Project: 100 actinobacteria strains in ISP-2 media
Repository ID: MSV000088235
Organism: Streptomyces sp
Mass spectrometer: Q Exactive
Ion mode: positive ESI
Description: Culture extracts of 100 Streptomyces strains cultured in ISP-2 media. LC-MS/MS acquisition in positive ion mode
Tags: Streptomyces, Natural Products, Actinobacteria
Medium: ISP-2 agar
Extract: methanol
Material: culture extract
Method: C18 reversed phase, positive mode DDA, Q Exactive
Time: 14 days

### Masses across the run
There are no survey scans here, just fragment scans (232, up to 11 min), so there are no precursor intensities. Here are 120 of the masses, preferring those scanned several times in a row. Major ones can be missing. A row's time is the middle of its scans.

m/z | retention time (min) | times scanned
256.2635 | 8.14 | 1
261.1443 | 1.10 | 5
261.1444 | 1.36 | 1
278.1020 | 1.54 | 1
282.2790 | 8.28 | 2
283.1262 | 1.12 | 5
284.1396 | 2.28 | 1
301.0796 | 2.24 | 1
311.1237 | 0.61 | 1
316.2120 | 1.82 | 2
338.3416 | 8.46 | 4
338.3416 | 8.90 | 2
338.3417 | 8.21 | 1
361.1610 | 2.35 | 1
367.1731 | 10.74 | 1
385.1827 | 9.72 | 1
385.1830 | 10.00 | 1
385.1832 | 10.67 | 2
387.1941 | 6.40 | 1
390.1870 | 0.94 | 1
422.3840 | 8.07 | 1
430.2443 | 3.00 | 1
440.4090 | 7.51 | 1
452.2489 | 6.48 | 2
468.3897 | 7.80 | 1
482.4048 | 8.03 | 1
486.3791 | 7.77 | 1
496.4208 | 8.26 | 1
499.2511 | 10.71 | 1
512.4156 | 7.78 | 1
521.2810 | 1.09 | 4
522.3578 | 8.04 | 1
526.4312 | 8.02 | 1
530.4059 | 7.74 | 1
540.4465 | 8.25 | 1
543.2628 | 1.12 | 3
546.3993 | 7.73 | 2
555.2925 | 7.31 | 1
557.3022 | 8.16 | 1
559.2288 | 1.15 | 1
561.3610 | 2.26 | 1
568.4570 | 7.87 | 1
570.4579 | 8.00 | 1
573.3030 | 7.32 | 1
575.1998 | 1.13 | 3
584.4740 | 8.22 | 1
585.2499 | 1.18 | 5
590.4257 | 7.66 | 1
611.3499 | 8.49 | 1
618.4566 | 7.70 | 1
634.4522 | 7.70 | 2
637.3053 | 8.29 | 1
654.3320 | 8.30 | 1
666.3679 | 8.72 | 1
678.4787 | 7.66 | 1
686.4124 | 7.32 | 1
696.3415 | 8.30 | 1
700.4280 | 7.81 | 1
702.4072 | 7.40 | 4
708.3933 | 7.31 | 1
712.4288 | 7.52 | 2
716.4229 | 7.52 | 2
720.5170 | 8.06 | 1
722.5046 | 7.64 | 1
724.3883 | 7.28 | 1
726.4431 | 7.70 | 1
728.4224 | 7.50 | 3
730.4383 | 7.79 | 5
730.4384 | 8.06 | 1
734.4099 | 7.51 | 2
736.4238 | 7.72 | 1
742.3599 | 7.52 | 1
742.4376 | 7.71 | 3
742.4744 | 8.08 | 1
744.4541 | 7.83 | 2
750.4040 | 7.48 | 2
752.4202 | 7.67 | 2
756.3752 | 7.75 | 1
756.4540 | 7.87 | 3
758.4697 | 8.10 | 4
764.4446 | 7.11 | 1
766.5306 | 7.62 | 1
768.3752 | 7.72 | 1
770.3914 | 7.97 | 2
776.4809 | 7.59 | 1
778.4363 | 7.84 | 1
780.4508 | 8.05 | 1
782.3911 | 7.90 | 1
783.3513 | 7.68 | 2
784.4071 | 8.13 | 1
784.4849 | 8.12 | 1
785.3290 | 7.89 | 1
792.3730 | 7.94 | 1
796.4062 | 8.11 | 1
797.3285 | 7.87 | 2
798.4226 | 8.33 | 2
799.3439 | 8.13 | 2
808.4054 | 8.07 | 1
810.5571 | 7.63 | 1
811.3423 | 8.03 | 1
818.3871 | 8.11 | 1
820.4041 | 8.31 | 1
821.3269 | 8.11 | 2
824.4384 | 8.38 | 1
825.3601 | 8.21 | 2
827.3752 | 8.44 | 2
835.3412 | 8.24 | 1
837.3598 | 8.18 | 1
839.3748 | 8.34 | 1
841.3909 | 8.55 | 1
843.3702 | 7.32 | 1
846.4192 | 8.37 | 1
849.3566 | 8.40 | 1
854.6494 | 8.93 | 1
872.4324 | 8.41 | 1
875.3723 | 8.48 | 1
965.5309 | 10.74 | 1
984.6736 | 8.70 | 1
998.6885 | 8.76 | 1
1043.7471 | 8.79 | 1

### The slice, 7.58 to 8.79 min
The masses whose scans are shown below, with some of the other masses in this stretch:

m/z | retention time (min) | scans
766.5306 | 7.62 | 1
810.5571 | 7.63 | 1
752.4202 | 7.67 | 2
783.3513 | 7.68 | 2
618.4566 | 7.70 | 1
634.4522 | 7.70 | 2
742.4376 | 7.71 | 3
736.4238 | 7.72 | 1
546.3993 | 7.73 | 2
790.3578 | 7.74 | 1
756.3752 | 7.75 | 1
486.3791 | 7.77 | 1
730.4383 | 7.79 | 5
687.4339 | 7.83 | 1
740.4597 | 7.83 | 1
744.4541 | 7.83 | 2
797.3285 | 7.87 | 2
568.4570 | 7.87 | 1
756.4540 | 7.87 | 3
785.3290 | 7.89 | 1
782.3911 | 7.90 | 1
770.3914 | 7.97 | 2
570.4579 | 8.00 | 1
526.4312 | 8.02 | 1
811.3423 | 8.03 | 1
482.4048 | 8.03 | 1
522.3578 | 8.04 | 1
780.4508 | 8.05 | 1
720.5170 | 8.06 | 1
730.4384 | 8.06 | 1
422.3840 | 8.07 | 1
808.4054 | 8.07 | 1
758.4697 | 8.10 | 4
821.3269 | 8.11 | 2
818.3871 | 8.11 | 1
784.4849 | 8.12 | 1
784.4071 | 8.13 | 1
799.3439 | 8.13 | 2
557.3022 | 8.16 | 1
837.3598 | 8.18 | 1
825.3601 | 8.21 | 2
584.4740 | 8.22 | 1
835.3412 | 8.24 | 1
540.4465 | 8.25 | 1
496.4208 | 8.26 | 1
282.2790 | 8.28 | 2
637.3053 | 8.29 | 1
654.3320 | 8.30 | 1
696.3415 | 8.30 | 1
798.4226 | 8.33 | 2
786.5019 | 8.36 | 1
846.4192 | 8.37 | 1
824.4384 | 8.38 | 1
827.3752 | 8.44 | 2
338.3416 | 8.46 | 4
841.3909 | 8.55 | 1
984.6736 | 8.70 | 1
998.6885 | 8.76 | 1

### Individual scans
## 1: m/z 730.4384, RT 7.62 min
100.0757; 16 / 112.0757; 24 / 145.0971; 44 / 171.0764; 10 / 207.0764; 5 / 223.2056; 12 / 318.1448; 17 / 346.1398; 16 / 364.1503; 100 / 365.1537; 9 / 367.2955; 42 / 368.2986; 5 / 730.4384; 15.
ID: Tentative composition C38H60N5O9+. This scan alone may not settle the call.
Peak assignments: m/z 100.0757 C5H10NO+; m/z 112.0757 C6H10NO+; m/z 145.0971 C6H13N2O2+; m/z 171.0764 C7H11N2O3+; m/z 207.0764 C10H11N2O3+; m/z 223.2056 C15H27O+; m/z 318.1448 C16H20N3O4+; m/z 346.1398 C17H20N3O5+; m/z 364.1503 C17H22N3O6+; m/z 367.2955 C21H39N2O3+; m/z 730.4384 C38H60N5O9+ (precursor)

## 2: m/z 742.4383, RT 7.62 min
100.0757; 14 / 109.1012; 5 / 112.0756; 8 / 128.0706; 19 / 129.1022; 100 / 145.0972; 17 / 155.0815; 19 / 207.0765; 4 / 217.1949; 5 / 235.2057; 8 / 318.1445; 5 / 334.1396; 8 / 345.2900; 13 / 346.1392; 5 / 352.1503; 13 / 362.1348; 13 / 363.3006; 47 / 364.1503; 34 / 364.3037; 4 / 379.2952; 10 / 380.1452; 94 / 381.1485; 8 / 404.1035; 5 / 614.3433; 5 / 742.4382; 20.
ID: Tentative composition C39H60N5O9+.
Peak assignments: m/z 100.0757 C5H10NO+; m/z 109.1012 C8H13+; m/z 112.0756 C6H10NO+; m/z 128.0706 C6H10NO2+; m/z 129.1022 C6H13N2O+; m/z 145.0972 C6H13N2O2+; m/z 155.0815 C7H11N2O2+; m/z 207.0765 C10H11N2O3+; m/z 217.1949 C16H25+; m/z 235.2057 C16H27O+; m/z 318.1445 C16H20N3O4+; m/z 334.1396 C16H20N3O5+; m/z 345.2900 C22H37N2O+; m/z 346.1392 C17H20N3O5+; m/z 352.1503 C16H22N3O6+; m/z 362.1348 C17H20N3O6+; m/z 363.3006 C22H39N2O2+; m/z 364.1503 C17H22N3O6+; m/z 379.2952 C22H39N2O3+; m/z 404.1035 C25H14N3O3+; m/z 614.3433 C33H48N3O8+ loss of C6H12N2O; m/z 742.4382 C39H60N5O9+ (precursor)

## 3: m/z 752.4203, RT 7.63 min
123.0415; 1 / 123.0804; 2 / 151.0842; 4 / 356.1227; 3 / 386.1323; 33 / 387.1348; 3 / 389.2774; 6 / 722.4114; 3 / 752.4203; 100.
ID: C38H59N5NaO9+; most likely C38H59N5O9 as [M+Na]+. No structure assigned. This ion alone may not settle the call.
Peak assignments: m/z 123.0415 C5H8NaO2+; m/z 123.0804 C8H11O+; m/z 151.0842 C6H12N2NaO+; m/z 722.4114 C37H57N5NaO8+ loss of CH2O; m/z 752.4203 C38H59N5NaO9+ (precursor)

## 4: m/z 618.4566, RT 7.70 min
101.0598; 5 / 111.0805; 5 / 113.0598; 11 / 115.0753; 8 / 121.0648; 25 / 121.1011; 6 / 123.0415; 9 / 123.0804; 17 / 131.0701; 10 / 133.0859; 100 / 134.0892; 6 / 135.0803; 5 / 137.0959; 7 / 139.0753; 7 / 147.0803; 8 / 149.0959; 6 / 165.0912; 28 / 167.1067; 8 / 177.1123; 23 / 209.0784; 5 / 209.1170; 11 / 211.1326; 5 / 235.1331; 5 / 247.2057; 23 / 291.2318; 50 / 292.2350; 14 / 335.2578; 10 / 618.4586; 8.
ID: Ranked ion formulas (unconfirmed): C33H64NO9+, score 0.58. If C33H64NO9+: fragment formulas: 335.2578 C21H35O3+, 291.2318 C19H31O2+, 247.2057 C17H27O+, 235.1331 C14H19O3+, 211.1326 C12H19O3+, 209.1170 C12H17O3+, 167.1067 C10H15O2+, 165.0912 C10H13O2+, 149.0959 C10H13O+, 147.0803 C10H11O+, 139.0753 C8H11O2+, 137.0959 C9H13O+, 135.0803 C9H11O+, 131.0701 C6H11O3+, 123.0804 C8H11O+, 121.1011 C9H13+, 121.0648 C8H9O+, 115.0753 C6H11O2+, 113.0598 C6H9O2+, 111.0805 C7H11O+, 101.0598 C5H9O2+.

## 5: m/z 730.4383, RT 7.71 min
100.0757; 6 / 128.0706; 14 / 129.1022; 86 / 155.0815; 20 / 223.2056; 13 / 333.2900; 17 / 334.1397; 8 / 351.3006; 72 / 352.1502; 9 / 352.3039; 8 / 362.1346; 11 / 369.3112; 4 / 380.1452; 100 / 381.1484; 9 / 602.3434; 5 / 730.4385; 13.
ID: C38H60N5O9+; most likely C38H59N5O9 as [M+H]+. No structure assigned.
Peak assignments: m/z 100.0757 C5H10NO+; m/z 128.0706 C6H10NO2+; m/z 129.1022 C6H13N2O+; m/z 155.0815 C7H11N2O2+; m/z 223.2056 C15H27O+; m/z 333.2900 C21H37N2O+; m/z 334.1397 C16H20N3O5+; m/z 351.3006 C21H39N2O2+; m/z 352.1502 C16H22N3O6+; m/z 362.1346 C17H20N3O6+; m/z 369.3112 C21H41N2O3+; m/z 602.3434 C32H48N3O8+ loss of C6H12N2O; m/z 730.4385 C38H60N5O9+ (precursor)

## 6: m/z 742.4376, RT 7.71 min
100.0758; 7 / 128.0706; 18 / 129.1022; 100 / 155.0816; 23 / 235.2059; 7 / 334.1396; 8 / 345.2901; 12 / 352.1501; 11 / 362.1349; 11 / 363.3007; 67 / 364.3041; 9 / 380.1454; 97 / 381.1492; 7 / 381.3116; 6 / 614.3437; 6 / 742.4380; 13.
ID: Tentative composition C39H60N5O9+.
Peak assignments: m/z 100.0758 C5H10NO+; m/z 128.0706 C6H10NO2+; m/z 129.1022 C6H13N2O+; m/z 155.0816 C7H11N2O2+; m/z 235.2059 C16H27O+; m/z 334.1396 C16H20N3O5+; m/z 345.2901 C22H37N2O+; m/z 352.1501 C16H22N3O6+; m/z 362.1349 C17H20N3O6+; m/z 363.3007 C22H39N2O2+; m/z 381.3116 C22H41N2O3+; m/z 614.3437 C33H48N3O8+ loss of C6H12N2O; m/z 742.4380 C39H60N5O9+ (precursor)

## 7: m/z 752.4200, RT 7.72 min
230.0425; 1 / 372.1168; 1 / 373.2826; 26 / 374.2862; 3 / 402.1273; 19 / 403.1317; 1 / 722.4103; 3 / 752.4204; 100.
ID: C38H59N5NaO9+; most likely C38H59N5O9 as [M+Na]+. No structure assigned. This ion alone may not settle the call.
Peak assignments: m/z 722.4103 C37H57N5NaO8+ loss of CH2O; m/z 752.4204 C38H59N5NaO9+ (precursor)

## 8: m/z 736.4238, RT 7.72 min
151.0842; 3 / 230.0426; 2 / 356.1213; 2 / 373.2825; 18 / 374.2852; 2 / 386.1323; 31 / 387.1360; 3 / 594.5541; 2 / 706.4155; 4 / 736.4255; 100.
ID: Precursor loses CH2O to 706.4155. Ranked ion formulas (unconfirmed): C37H63NNaO12+, score 0.16.

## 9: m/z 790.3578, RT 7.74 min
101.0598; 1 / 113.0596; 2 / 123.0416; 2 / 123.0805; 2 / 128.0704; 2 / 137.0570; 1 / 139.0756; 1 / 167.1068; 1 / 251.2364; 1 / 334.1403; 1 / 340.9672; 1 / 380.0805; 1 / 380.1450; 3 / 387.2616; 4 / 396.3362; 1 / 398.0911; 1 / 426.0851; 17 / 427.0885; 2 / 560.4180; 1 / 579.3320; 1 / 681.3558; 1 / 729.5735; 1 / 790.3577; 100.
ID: Fragments with one fitting formula: 123.0805 C8H11O+, 101.0598 C5H9O2+.

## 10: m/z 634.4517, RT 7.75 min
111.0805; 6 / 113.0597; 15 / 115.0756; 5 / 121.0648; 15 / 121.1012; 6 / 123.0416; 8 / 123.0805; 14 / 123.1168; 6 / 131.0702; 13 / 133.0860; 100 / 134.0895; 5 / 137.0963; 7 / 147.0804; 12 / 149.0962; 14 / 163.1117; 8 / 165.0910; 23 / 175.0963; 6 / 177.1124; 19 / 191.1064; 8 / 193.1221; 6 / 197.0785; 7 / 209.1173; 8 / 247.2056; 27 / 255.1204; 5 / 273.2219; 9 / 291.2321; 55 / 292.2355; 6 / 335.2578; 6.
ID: Tentatively Nonoxynol-9, CCCCCCCCCc1ccc(OCCOCCOCCOCCOCCOCCOCCOCCOCCO)cc1 (C33H60O10, [M+NH4]+). Class: Phenol ethers.
Possible structures for C33H60O10 [M+NH4]+ (probability): Nonoxynol-9, CCCCCCCCCc1ccc(OCCOCCOCCOCCOCCOCCOCCOCCOCCO)cc1, p=0.63; CCC(C)CC(C)(CC)c1ccc(OCCOCCOCCOCCOCCOCCOCCOCCOCCO)cc1, p=0.06; CCC(C)CCC(CC)c1ccc(OCCOCCOCCOCCOCCOCCOCCOCCOCCO)cc1, p=0.05; CCCCCCC(C)(C)c1ccc(OCCOCCOCCOCCOCCOCCOCCOCCOCCO)cc1, p=0.04; none of these, p=0.22
Peak assignments: m/z 111.0805 C7H11O+; m/z 113.0597 C6H9O2+; m/z 115.0756 C6H11O2+; m/z 121.0648 C8H9O+; m/z 121.1012 C9H13+; m/z 123.0805 C8H11O+; m/z 123.1168 C9H15+; m/z 131.0702 C6H11O3+; m/z 133.0860 C6H13O3+; m/z 137.0963 C9H13O+; m/z 147.0804 C10H11O+; m/z 149.0962 C10H13O+; m/z 163.1117 C11H15O+; m/z 165.0910 C10H13O2+; m/z 175.0963 C8H15O4+; m/z 177.1124 C8H17O4+; m/z 191.1064 C12H15O2+; m/z 193.1221 C12H17O2+; m/z 209.1173 C12H17O3+; m/z 247.2056 C17H27O+; m/z 273.2219 C19H29O+; m/z 291.2321 C19H31O2+; m/z 335.2578 C21H35O3+

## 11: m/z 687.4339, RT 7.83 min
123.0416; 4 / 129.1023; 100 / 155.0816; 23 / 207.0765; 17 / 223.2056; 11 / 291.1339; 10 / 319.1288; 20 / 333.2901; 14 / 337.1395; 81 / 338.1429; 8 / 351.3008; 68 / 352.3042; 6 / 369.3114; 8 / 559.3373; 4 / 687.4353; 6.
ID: Fragments with one fitting formula: 155.0816 C7H11N2O2+, 129.1023 C6H13N2O+.

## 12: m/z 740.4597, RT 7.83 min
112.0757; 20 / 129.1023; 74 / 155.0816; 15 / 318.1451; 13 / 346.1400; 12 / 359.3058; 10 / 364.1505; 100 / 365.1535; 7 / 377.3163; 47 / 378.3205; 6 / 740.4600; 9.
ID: Tentative composition C40H62N5O8+. This ion alone may not settle the call.
Peak assignments: m/z 112.0757 C6H10NO+; m/z 129.1023 C6H13N2O+; m/z 155.0816 C7H11N2O2+; m/z 318.1451 C16H20N3O4+; m/z 346.1400 C17H20N3O5+; m/z 359.3058 C23H39N2O+; m/z 364.1505 C17H22N3O6+; m/z 377.3163 C23H41N2O2+; m/z 740.4600 C40H62N5O8+ (precursor)

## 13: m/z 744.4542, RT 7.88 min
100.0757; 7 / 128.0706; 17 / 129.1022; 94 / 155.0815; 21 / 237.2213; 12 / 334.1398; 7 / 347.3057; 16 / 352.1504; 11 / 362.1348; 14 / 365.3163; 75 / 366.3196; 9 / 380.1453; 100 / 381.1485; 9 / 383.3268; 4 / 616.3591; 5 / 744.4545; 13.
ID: Tentative composition C39H62N5O9+. This ion alone may not settle the call.
Peak assignments: m/z 100.0757 C5H10NO+; m/z 128.0706 C6H10NO2+; m/z 129.1022 C6H13N2O+; m/z 155.0815 C7H11N2O2+; m/z 237.2213 C16H29O+; m/z 334.1398 C16H20N3O5+; m/z 347.3057 C22H39N2O+; m/z 352.1504 C16H22N3O6+; m/z 362.1348 C17H20N3O6+; m/z 365.3163 C22H41N2O2+; m/z 383.3268 C22H43N2O3+; m/z 616.3591 C33H50N3O8+ loss of C6H12N2O; m/z 744.4545 C39H62N5O9+ (precursor)

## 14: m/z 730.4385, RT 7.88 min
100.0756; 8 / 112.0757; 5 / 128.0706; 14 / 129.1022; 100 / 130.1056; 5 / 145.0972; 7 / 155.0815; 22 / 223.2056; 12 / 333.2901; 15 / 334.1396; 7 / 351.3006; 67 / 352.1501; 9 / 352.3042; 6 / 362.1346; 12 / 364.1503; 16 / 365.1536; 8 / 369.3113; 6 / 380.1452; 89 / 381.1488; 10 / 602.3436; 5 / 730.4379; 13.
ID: C38H60N5O9+; most likely C38H59N5O9 as [M+H]+. No structure assigned.
Peak assignments: m/z 100.0756 C5H10NO+; m/z 112.0757 C6H10NO+; m/z 128.0706 C6H10NO2+; m/z 129.1022 C6H13N2O+; m/z 145.0972 C6H13N2O2+; m/z 155.0815 C7H11N2O2+; m/z 223.2056 C15H27O+; m/z 333.2901 C21H37N2O+; m/z 334.1396 C16H20N3O5+; m/z 351.3006 C21H39N2O2+; m/z 352.1501 C16H22N3O6+; m/z 362.1346 C17H20N3O6+; m/z 364.1503 C17H22N3O6+; m/z 369.3113 C21H41N2O3+; m/z 602.3436 C32H48N3O8+ loss of C6H12N2O; m/z 730.4379 C38H60N5O9+ (precursor)

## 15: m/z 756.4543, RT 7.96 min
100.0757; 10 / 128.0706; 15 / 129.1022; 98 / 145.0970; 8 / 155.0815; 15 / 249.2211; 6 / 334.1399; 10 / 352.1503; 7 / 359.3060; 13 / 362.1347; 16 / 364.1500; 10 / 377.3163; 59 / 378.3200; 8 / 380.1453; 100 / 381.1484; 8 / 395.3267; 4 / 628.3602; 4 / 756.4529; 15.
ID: C40H62N5O9+; most likely C40H61N5O9 as [M+H]+. No structure assigned.
Peak assignments: m/z 100.0757 C5H10NO+; m/z 128.0706 C6H10NO2+; m/z 129.1022 C6H13N2O+; m/z 145.0970 C6H13N2O2+; m/z 155.0815 C7H11N2O2+; m/z 249.2211 C17H29O+; m/z 334.1399 C16H20N3O5+; m/z 352.1503 C16H22N3O6+; m/z 359.3060 C23H39N2O+; m/z 362.1347 C17H20N3O6+; m/z 364.1500 C17H22N3O6+; m/z 377.3163 C23H41N2O2+; m/z 395.3267 C23H43N2O3+; m/z 756.4529 C40H62N5O9+ (precursor)

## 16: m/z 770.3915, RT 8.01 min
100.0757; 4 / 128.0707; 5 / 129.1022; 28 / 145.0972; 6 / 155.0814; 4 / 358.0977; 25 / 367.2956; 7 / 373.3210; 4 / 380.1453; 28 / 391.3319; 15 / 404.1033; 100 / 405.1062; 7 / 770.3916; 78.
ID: Fragments with one fitting formula: 145.0972 C6H13N2O2+, 128.0707 C6H10NO2+.

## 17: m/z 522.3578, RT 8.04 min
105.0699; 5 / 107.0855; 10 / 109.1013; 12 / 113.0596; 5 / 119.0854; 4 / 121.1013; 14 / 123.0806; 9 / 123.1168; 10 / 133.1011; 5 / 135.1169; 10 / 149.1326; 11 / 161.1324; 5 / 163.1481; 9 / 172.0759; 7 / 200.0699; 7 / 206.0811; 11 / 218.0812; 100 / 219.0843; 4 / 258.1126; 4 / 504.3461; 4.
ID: Ranked ion formulas (unconfirmed): C33H48NO4+, score 0.74; C26H53NO7P+, score 0.24. If C33H48NO4+: assigned ions: 504.3461 C33H46NO3+, 258.1126 C15H16NO3+, 218.0812 C12H12NO3+, 206.0811 C11H12NO3+, 200.0699 C12H10NO2+, 172.0759 C11H10NO+, 163.1481 C12H19+, 161.1324 C12H17+, 149.1326 C11H17+, 135.1169 C10H15+, 133.1011 C10H13+, 123.1168 C9H15+, 123.0806 C8H11O+, 121.1013 C9H13+, 119.0854 C9H11+, 113.0596 C6H9O2+, 109.1013 C8H13+, 107.0855 C8H11+, 105.0699 C8H9+.

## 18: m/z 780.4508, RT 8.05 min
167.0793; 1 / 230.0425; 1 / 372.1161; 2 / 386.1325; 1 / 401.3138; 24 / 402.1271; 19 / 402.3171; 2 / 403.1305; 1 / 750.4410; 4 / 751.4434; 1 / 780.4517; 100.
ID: C40H63N5NaO9+; most likely C40H63N5O9 as [M+Na]+. No structure assigned. This ion alone may not settle the call.
Peak assignments: m/z 167.0793 C6H12N2NaO2+; m/z 750.4410 C39H61N5NaO8+ loss of CH2O; m/z 780.4517 C40H63N5NaO9+ (precursor)

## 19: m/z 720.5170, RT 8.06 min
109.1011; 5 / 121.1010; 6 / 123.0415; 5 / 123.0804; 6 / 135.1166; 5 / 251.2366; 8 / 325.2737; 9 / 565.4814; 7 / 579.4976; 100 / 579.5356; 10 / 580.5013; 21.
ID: Tentative composition C38H75NO9P+.
Peak assignments: m/z 109.1011 C8H13+; m/z 121.1010 C9H13+; m/z 123.0804 C8H11O+; m/z 135.1166 C10H15+; m/z 251.2366 C17H31O+; m/z 325.2737 C20H37O3+; m/z 565.4814 C35H65O5+ loss of C3H10NO4P; m/z 579.4976 C36H67O5+ loss of C2H8NO4P; m/z 579.5356 C37H71O4+ loss of CH4NO5P

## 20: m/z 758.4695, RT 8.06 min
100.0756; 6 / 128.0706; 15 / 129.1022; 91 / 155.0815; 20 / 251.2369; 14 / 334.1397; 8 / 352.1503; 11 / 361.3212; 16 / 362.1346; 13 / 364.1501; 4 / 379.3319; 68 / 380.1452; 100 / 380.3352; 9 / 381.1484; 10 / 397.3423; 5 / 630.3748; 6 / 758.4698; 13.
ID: Elutes with scan 18, and the two masses fit one molecule, C40H63N5O9, as [M+Na]+ there and [M+H]+ here. So this ion is probably C40H64N5O9+.
Peak assignments: m/z 100.0756 C5H10NO+; m/z 128.0706 C6H10NO2+; m/z 129.1022 C6H13N2O+; m/z 155.0815 C7H11N2O2+; m/z 251.2369 C17H31O+; m/z 334.1397 C16H20N3O5+; m/z 352.1503 C16H22N3O6+; m/z 361.3212 C23H41N2O+; m/z 362.1346 C17H20N3O6+; m/z 364.1501 C17H22N3O6+; m/z 379.3319 C23H43N2O2+; m/z 397.3423 C23H45N2O3+; m/z 630.3748 C34H52N3O8+ loss of C6H12N2O; m/z 758.4698 C40H64N5O9+ (precursor)

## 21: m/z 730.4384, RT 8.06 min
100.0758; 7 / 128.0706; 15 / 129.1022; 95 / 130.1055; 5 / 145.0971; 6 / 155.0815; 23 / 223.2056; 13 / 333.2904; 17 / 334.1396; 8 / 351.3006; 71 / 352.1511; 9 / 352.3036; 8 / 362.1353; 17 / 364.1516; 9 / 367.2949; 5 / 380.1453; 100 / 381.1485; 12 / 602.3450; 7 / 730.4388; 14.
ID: C38H60N5O9+; most likely C38H59N5O9 as [M+H]+. No structure assigned.
Peak assignments: m/z 100.0758 C5H10NO+; m/z 128.0706 C6H10NO2+; m/z 129.1022 C6H13N2O+; m/z 145.0971 C6H13N2O2+; m/z 155.0815 C7H11N2O2+; m/z 223.2056 C15H27O+; m/z 333.2904 C21H37N2O+; m/z 334.1396 C16H20N3O5+; m/z 351.3006 C21H39N2O2+; m/z 352.1511 C16H22N3O6+; m/z 362.1353 C17H20N3O6+; m/z 367.2949 C21H39N2O3+; m/z 730.4388 C38H60N5O9+ (precursor)

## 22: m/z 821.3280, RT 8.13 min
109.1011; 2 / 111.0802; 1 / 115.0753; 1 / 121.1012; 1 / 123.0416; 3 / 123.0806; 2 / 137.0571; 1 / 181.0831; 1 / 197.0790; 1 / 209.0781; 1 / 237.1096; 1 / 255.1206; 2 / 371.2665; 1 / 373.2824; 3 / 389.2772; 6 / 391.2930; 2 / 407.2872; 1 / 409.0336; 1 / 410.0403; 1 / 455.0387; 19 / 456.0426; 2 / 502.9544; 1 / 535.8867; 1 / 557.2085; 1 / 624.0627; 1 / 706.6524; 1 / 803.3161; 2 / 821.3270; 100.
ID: Fragments with one fitting formula: 123.0806 C8H11O+, 121.1012 C9H13+, 109.1011 C8H13+.

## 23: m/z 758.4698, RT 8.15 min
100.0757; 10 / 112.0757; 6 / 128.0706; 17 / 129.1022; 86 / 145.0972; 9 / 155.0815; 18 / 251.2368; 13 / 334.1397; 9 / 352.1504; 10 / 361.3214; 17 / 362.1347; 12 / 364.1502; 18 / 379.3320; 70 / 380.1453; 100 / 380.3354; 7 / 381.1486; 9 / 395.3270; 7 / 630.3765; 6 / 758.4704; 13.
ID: Elutes with scan 18, and the two masses fit one molecule, C40H63N5O9, as [M+Na]+ there and [M+H]+ here. So this ion is probably C40H64N5O9+.
Peak assignments: m/z 100.0757 C5H10NO+; m/z 112.0757 C6H10NO+; m/z 128.0706 C6H10NO2+; m/z 129.1022 C6H13N2O+; m/z 145.0972 C6H13N2O2+; m/z 155.0815 C7H11N2O2+; m/z 251.2368 C17H31O+; m/z 334.1397 C16H20N3O5+; m/z 352.1504 C16H22N3O6+; m/z 361.3214 C23H41N2O+; m/z 362.1347 C17H20N3O6+; m/z 364.1502 C17H22N3O6+; m/z 379.3320 C23H43N2O2+; m/z 395.3270 C23H43N2O3+; m/z 758.4704 C40H64N5O9+ (precursor)

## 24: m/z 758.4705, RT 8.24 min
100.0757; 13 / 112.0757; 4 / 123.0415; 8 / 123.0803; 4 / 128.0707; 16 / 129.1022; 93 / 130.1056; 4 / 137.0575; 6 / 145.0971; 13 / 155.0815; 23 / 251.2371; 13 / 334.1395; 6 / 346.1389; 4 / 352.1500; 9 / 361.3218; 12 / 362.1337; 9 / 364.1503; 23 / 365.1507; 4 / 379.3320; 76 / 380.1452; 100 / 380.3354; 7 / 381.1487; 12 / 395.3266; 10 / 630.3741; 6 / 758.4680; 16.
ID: Elutes with scan 18, and together they fit one molecule, C40H63N5O9, as [M+Na]+ there and [M+H]+ here. That would make the ion C40H64N5O9+.
Peak assignments: m/z 100.0757 C5H10NO+; m/z 112.0757 C6H10NO+; m/z 123.0803 C8H11O+; m/z 128.0707 C6H10NO2+; m/z 129.1022 C6H13N2O+; m/z 145.0971 C6H13N2O2+; m/z 155.0815 C7H11N2O2+; m/z 251.2371 C17H31O+; m/z 334.1395 C16H20N3O5+; m/z 346.1389 C17H20N3O5+; m/z 352.1500 C16H22N3O6+; m/z 361.3218 C23H41N2O+; m/z 362.1337 C17H20N3O6+; m/z 364.1503 C17H22N3O6+; m/z 379.3320 C23H43N2O2+; m/z 395.3266 C23H43N2O3+; m/z 630.3741 C34H52N3O8+ loss of C6H12N2O; m/z 758.4680 C40H64N5O9+ (precursor)

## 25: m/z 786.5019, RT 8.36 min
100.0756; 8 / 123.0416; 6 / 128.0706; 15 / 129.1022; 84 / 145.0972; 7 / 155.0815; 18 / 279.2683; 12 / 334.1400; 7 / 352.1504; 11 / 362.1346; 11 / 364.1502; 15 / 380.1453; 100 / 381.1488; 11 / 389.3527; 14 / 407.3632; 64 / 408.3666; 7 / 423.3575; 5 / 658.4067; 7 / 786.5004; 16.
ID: C42H68N5O9+; most likely C42H67N5O9 as [M+H]+. No structure assigned. This scan alone may not settle the call.
Peak assignments: m/z 100.0756 C5H10NO+; m/z 128.0706 C6H10NO2+; m/z 129.1022 C6H13N2O+; m/z 145.0972 C6H13N2O2+; m/z 155.0815 C7H11N2O2+; m/z 279.2683 C19H35O+; m/z 334.1400 C16H20N3O5+; m/z 352.1504 C16H22N3O6+; m/z 362.1346 C17H20N3O6+; m/z 364.1502 C17H22N3O6+; m/z 389.3527 C25H45N2O+; m/z 407.3632 C25H47N2O2+; m/z 423.3575 C25H47N2O3+; m/z 786.5004 C42H68N5O9+ (precursor)

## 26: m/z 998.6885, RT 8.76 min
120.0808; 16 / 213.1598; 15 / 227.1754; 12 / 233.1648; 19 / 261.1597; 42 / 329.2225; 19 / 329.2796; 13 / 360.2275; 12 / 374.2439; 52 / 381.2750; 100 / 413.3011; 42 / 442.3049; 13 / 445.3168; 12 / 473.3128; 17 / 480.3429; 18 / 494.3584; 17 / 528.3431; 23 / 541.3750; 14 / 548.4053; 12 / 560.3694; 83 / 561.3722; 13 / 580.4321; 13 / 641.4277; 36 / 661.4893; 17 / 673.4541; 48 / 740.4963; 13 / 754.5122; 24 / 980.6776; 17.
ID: Precursor loses H2O to 980.6776. Fragments with one fitting formula: 120.0808 C8H10N+.

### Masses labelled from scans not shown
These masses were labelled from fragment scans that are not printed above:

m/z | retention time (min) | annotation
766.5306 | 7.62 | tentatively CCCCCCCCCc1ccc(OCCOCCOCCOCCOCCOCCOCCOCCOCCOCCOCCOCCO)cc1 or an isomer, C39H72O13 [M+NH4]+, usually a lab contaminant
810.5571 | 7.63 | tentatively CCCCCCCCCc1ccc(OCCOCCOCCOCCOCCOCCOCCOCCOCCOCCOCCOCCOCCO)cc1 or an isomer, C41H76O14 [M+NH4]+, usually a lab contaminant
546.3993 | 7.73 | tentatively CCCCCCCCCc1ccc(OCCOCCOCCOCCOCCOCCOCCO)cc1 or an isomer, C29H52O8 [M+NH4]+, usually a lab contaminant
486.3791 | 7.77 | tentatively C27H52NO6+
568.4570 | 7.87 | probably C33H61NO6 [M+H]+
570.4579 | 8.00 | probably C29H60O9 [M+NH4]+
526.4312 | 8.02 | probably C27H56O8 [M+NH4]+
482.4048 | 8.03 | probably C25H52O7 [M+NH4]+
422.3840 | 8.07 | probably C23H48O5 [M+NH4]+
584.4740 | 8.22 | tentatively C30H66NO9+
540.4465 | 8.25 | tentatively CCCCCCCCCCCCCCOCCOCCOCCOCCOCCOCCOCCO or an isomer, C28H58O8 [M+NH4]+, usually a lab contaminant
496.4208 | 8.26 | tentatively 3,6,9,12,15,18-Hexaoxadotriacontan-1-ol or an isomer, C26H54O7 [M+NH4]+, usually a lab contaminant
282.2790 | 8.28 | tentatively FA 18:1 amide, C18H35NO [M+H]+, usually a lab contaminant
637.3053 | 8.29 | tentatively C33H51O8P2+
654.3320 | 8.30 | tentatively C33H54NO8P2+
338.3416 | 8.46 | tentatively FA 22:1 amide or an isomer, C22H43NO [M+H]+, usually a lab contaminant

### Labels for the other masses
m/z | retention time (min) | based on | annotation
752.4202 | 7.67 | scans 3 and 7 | probably C38H59N5O9 [M+Na]+
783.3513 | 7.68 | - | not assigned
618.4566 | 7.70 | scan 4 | not assigned
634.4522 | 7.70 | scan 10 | tentatively Nonoxynol-9, C33H60O10 [M+NH4]+, usually a lab contaminant
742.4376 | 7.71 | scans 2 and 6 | tentatively C39H60N5O9+
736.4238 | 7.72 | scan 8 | not assigned
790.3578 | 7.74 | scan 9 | not assigned
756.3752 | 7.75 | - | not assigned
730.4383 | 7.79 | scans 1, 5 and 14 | probably C38H59N5O9 [M+H]+
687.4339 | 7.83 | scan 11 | not assigned
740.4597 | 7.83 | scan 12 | tentatively C40H62N5O8+
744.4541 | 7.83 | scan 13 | tentatively C39H62N5O9+
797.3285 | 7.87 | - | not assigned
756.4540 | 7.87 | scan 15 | probably C40H61N5O9 [M+H]+
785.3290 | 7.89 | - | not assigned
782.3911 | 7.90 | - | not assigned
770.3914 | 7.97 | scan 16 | not assigned
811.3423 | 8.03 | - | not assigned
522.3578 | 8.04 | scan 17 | not assigned
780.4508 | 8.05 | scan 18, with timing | probably [M+Na]+ of the molecule that gives 758.4697 (C40H63N5O9)
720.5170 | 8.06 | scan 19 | tentatively C38H75NO9P+
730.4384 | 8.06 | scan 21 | probably C38H59N5O9 [M+H]+
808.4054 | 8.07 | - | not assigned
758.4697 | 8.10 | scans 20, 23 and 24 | probably C40H63N5O9 [M+H]+
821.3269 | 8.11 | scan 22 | not assigned
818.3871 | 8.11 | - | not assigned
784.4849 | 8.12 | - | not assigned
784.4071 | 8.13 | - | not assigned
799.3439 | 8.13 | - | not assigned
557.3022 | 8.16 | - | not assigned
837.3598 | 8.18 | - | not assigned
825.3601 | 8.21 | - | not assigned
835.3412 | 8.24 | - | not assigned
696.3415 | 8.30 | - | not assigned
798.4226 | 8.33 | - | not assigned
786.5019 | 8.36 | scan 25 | probably C42H67N5O9 [M+H]+
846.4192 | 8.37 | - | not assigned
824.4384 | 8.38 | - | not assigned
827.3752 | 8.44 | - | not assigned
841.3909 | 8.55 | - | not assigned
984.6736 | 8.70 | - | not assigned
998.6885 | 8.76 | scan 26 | not assigned

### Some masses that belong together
- At 8.10 min, 2 masses probably come from one molecule, C40H63N5O9: 758.4697 [M+H]+ and 780.4508 [M+Na]+.